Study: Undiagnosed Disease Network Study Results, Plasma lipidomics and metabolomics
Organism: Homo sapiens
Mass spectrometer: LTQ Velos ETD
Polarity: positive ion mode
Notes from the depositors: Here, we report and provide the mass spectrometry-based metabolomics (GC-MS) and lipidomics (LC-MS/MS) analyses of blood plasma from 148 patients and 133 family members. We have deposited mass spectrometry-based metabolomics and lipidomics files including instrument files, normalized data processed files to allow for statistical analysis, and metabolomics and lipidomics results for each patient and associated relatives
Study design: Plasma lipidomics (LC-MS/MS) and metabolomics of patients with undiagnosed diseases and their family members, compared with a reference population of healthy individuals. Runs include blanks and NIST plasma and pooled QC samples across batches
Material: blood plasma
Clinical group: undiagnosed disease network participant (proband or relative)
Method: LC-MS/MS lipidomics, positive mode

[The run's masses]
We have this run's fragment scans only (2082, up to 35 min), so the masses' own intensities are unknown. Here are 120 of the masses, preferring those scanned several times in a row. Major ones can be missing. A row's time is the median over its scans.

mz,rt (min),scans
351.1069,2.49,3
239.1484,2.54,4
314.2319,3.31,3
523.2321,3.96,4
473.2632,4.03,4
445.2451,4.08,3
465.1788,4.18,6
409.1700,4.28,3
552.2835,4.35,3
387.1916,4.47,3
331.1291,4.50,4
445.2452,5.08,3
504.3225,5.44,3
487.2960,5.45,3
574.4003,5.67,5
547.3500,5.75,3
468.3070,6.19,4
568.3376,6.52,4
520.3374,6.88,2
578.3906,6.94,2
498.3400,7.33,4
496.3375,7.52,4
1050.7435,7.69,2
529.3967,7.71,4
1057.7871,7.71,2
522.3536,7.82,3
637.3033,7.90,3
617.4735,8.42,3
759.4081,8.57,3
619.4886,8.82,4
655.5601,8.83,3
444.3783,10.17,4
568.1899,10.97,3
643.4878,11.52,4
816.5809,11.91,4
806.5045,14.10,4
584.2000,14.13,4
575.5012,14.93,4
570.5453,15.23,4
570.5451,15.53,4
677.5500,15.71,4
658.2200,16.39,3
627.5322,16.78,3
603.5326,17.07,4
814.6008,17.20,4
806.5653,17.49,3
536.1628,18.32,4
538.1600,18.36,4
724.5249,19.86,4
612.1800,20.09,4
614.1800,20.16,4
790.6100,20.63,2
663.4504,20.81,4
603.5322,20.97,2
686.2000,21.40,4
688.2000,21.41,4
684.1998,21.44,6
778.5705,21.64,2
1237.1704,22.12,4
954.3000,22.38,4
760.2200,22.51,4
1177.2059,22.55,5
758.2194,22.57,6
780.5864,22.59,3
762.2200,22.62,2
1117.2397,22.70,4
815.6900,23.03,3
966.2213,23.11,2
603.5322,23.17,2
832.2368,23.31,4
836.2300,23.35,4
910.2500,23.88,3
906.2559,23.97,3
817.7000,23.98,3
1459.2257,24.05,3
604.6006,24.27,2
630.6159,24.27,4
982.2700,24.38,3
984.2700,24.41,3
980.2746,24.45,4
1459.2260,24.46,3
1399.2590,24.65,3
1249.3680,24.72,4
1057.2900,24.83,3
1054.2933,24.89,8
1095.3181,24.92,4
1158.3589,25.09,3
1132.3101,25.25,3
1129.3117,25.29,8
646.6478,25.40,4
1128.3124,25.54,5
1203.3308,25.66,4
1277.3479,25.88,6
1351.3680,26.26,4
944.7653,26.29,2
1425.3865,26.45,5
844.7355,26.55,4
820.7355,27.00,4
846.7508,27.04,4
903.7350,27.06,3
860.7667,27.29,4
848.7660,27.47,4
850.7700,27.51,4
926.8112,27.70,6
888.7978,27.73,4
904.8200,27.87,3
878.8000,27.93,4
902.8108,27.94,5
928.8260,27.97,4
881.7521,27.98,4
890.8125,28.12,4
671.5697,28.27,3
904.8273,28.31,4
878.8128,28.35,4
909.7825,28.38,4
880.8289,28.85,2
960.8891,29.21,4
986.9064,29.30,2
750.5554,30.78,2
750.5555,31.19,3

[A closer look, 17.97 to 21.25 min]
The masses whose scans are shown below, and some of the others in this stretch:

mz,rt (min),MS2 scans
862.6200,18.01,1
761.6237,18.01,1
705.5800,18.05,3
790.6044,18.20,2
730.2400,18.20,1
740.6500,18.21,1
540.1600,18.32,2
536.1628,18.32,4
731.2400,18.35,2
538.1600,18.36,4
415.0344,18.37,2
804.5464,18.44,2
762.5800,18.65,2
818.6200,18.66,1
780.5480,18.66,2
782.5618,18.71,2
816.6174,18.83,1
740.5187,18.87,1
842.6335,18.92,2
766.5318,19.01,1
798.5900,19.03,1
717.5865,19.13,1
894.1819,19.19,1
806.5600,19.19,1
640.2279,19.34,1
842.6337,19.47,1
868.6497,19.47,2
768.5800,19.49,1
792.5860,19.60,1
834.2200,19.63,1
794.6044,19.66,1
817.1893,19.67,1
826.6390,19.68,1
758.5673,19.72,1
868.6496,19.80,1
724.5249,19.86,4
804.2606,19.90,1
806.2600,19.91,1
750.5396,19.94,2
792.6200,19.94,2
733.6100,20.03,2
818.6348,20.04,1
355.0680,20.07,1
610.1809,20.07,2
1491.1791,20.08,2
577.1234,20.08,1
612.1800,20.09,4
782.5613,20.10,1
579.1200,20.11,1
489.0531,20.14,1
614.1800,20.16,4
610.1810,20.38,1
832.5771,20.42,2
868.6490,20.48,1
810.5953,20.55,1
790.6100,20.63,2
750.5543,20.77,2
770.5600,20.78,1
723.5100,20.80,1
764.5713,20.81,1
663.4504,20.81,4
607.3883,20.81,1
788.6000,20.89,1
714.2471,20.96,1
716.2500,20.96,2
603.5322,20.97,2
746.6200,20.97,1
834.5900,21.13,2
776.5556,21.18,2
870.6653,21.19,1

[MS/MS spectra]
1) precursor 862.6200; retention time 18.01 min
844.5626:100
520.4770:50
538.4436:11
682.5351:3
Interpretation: Composition C46H88NO13+; not identified further. A better scan would help confirm this. Much of the strong signal is not assigned to this ion.

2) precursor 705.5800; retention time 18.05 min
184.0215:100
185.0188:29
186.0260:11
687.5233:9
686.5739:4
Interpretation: Ion formula probably C40H82O7P+. A better scan would help confirm this. Much of the strong signal is not assigned to this ion.

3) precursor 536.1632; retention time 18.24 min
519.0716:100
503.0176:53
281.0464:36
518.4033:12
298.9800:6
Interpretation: Reads as siloxane background ion. A better scan would help confirm this.

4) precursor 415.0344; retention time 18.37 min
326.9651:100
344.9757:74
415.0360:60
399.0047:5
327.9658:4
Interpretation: Reads as inorganic or metal-containing ion.

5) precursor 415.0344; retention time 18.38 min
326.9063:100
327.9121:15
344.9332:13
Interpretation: Reads as inorganic or metal-containing ion.

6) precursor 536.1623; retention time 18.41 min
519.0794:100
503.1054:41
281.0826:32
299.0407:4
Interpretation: Reads as siloxane background ion. A better scan would help confirm this.

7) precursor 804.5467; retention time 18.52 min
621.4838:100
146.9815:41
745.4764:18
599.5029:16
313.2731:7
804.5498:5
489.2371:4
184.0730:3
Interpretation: Fragment formulas: 745.4764 C41H71NaO8P+, 146.9815 C2H5NaO4P+. C44H80NNaO8P+; most likely C44H80NO8P as [M+Na]+. No structure assigned. Likely class: Glycerophospholipids.

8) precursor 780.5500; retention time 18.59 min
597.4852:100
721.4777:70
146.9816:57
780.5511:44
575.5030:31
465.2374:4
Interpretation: Neutral losses: C3H9N to 721.4777. Fragments: 721.4777 C39H71NaO8P+, 575.5030 C37H67O4+, 146.9816 C2H5NaO4P+. C42H80NNaO8P+; most likely C42H80NO8P as [M+Na]+. No structure assigned.

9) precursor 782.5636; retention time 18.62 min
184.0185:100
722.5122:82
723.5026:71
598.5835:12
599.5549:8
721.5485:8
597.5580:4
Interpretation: Ion formula probably C44H81NO8P+. A better scan would help confirm this.

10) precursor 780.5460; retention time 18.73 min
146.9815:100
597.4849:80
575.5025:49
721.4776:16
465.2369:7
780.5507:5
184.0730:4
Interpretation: Peaks explained: 721.4776 C39H71NaO8P+, 465.2369 C23H39NaO6P+, 146.9815 C2H5NaO4P+. C42H80NNaO8P+; most likely C42H80NO8P as [M+Na]+. No structure assigned.

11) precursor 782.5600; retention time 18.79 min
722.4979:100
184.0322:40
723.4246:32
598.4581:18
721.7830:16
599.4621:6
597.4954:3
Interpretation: Ion formula probably C42H82NNaO8P+. A better scan would help confirm this. Much of the strong signal is not assigned to this ion.

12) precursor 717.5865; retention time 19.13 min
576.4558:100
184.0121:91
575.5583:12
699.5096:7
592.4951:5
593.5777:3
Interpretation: Ion formula probably C40H82N2O6P+.

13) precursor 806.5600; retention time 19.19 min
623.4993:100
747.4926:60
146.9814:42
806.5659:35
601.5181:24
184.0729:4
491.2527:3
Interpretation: Assigned ions: 747.4926 C41H73NaO8P+, 146.9814 C2H5NaO4P+. Probably PC 36:3, C44H82NO8P, as [M+Na]+.

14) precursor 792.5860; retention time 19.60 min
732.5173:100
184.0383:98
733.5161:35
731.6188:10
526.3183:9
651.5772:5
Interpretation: Neutral losses: C3H9N to 733.5161. Ion formula probably C46H83NO7P+. A better scan would help confirm this.

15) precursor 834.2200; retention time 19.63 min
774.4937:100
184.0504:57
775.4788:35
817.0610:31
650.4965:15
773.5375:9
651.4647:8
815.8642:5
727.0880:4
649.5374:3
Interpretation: Reads as siloxane background ion. A better scan would help confirm this.

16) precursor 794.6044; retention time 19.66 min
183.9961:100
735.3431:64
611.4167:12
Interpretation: Ion formula probably C46H85NO7P+. A better scan would help confirm this.

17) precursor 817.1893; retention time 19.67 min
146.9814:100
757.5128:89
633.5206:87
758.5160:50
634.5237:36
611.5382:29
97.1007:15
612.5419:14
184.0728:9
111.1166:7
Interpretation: Small ions: 111.1166 C8H15+, 97.1007 C7H13+.

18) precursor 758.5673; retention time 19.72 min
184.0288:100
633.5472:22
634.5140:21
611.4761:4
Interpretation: Ion formula probably C42H81NO8P+. A better scan would help confirm this.

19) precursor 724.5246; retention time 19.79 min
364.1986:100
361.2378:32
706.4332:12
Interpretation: Composition C41H75NO7P+; not identified further. Likely class: Glycerophospholipids. A better scan would help confirm this.

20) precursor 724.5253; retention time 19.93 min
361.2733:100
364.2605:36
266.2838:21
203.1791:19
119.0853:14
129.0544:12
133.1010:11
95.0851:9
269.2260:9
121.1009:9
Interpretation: Fragment formulas: 364.2605 C18H39NO4P+, 361.2733 C23H37O3+. Composition C41H75NO7P+; not identified further. Likely class: Glycerophospholipids.

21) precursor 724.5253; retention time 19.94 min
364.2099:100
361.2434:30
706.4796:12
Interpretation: Composition C41H75NO7P+; not identified further. A better scan would help confirm this.

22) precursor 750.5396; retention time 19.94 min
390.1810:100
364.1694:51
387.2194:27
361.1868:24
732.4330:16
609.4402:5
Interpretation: Composition C43H77NO7P+; not identified further. Likely class: Glycerophospholipids. A better scan would help confirm this.

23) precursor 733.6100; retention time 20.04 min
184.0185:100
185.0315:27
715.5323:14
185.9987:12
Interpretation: Ion formula probably C41H84N2O6P+. The selected precursor is its M+2 isotope peak.

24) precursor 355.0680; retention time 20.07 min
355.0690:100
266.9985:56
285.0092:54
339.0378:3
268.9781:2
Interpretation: Reads as siloxane background ion.

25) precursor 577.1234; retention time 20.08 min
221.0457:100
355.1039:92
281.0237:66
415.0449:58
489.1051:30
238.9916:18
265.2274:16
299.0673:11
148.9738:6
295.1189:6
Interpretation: Reads as siloxane background ion. A better scan would help confirm this.

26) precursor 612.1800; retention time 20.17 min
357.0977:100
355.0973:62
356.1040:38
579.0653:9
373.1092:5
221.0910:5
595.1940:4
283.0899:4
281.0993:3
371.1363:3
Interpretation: Formula candidates: C29H30N3O12+, score 0.13.

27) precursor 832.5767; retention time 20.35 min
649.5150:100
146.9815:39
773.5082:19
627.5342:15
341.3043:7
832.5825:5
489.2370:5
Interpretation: Neutral losses: C3H9N to 773.5082. Fragment formulas: 773.5082 C43H75NaO8P+, 146.9815 C2H5NaO4P+. Tentatively the lipid PC 38:4 (C46H84NO8P, [M+Na]+).

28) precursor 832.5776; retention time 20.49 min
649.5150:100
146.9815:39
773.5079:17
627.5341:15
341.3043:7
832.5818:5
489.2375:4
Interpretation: Neutral losses: C3H9N to 773.5079. Tentatively the lipid PC 38:4 (C46H84NO8P, [M+Na]+).

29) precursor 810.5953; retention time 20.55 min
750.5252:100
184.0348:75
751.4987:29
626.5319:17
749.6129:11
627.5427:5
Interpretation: Ion formula probably C46H85NO8P+. A better scan would help confirm this.

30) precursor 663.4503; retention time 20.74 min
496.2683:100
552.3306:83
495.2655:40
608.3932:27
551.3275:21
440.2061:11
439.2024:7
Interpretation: Fragments: 551.3275 C34H48O4P+, 495.2655 C30H40O4P+, 439.2024 C26H32O4P+. Likely Tris(2,4-di-tert-butylphenyl)phosphate, CC(C)(C)c1ccc(OP(=O)(Oc2ccc(C(C)(C)C)cc2C(C)(C)C)Oc2ccc(C(C)(C)C)cc2C(C)(C)C)c(C(C)(C)C)c1 (C42H63O4P, [M+H]+). Much of the strong signal is not assigned to this ion.

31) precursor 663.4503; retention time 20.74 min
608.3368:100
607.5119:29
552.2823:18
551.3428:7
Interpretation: Composition C42H64O4P+; not identified further. A better scan would help confirm this. Much of the strong signal is not assigned to this ion.

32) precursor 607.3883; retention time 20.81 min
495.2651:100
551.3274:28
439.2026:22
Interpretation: Neutral losses: C4H8 to 551.3274. Fragment formulas: 551.3274 C34H48O4P+, 495.2651 C30H40O4P+. C38H56O4P+; most likely C38H55O4P as [M+H]+. No structure assigned.
Structure candidates for C38H55O4P [M+H]+, most likely first: CC(C)(C)c1ccc(OP(=O)(Oc2ccc(C(C)(C)C)cc2C(C)(C)C)Oc2ccc(C(C)(C)C)cc2C(C)(C)C)cc1 (in silico) 16% | (2-tert-butylphenyl) bis(2,4-ditert-butylphenyl) phosphate, CC(C)(C)c1ccc(OP(=O)(Oc2ccccc2C(C)(C)C)Oc2ccc(C(C)(C)C)cc2C(C)(C)C)c(C(C)(C)C)c1 4% | none of these 80%

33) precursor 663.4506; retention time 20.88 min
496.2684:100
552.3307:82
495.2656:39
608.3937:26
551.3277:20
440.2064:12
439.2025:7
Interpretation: Fragment formulas: 551.3277 C34H48O4P+, 495.2656 C30H40O4P+, 439.2025 C26H32O4P+. Likely Tris(2,4-di-tert-butylphenyl)phosphate, CC(C)(C)c1ccc(OP(=O)(Oc2ccc(C(C)(C)C)cc2C(C)(C)C)Oc2ccc(C(C)(C)C)cc2C(C)(C)C)c(C(C)(C)C)c1 (C42H63O4P, [M+H]+). Much of the strong signal is not assigned to this ion.

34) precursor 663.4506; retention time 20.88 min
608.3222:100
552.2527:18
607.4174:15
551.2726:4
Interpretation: Composition C42H64O4P+; not identified further. A better scan would help confirm this. Much of the strong signal is not assigned to this ion.

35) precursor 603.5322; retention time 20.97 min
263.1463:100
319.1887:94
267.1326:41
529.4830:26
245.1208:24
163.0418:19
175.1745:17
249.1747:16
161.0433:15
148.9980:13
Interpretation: Ion formula probably C39H71O4+. A better scan would help confirm this.

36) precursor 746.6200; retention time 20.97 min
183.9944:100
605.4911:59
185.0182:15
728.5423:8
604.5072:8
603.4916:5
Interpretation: Ion formula probably C42H86N2O6P+. The selected precursor is its M+1 isotope peak.

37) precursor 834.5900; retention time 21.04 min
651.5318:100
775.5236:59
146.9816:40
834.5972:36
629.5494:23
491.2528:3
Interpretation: Fragments: 775.5236 C43H77NaO8P+, 146.9816 C2H5NaO4P+. Ion formula probably C46H86NNaO8P+.

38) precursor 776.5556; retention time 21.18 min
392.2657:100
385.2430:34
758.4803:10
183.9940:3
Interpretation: Ion formula probably C45H79NO7P+. A better scan would help confirm this.

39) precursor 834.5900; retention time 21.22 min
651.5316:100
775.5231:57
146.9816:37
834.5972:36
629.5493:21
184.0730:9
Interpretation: Assigned ions: 775.5231 C43H77NaO8P+, 146.9816 C2H5NaO4P+. Ion formula probably C46H86NNaO8P+. Likely class: Glycerophospholipids.

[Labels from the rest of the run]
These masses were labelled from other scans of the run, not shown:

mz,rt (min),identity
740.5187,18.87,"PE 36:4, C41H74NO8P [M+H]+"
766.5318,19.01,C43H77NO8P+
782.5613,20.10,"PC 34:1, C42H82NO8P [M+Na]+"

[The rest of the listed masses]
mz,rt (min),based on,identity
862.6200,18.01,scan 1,probably C46H88NO13+ (the spectrum may be mixed)
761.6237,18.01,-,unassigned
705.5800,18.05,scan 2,tentatively C40H82O7P+ (the spectrum may be mixed)
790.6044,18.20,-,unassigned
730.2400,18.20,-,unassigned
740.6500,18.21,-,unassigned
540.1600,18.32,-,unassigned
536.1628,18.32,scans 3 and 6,probably a siloxane background ion
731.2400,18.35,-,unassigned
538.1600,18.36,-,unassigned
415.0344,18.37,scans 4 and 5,probably an inorganic or metal-containing ion
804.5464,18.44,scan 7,probably C44H80NO8P [M+Na]+
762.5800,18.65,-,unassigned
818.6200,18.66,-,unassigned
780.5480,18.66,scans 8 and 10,probably C42H80NO8P [M+Na]+
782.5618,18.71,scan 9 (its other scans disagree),tentatively C44H81NO8P+
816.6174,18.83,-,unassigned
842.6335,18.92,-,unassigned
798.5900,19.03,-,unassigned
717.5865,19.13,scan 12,tentatively C40H82N2O6P+
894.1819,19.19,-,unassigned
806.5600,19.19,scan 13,"likely PC 36:3, C44H82NO8P [M+Na]+"
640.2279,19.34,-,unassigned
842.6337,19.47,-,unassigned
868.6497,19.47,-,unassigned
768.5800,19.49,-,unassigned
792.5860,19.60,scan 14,tentatively C46H83NO7P+
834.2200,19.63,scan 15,probably a siloxane background ion
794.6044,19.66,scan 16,tentatively C46H85NO7P+
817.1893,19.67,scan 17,unassigned
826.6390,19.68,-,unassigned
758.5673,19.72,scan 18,tentatively C42H81NO8P+
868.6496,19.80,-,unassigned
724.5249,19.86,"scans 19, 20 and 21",probably C41H75NO7P+
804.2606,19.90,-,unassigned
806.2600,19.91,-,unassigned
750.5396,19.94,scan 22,probably C43H77NO7P+
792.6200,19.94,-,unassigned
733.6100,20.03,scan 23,perhaps an isotope peak of C41H84N2O6P+
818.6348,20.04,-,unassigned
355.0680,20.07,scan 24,probably a siloxane background ion
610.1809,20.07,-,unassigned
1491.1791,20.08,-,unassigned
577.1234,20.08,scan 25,probably a siloxane background ion
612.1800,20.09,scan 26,unassigned
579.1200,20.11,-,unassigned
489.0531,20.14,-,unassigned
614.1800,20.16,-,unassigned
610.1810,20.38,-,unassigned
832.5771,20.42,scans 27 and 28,"tentatively PC 38:4, C46H84NO8P [M+Na]+"
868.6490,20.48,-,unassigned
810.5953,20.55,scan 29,tentatively C46H85NO8P+
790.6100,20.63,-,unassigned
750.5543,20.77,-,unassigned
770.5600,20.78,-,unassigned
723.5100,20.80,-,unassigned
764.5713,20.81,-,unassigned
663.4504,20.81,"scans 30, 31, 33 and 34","likely Tris(2,4-di-tert-butylphenyl)phosphate, C42H63O4P [M+H]+ (the spectrum may be mixed), usually a lab contaminant"
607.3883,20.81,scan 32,probably C38H55O4P [M+H]+
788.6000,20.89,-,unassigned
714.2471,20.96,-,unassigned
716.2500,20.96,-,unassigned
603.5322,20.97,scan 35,tentatively C39H71O4+
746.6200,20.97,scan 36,perhaps an isotope peak of C42H86N2O6P+
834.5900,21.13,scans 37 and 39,tentatively C46H86NNaO8P+
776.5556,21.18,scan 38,tentatively C45H79NO7P+
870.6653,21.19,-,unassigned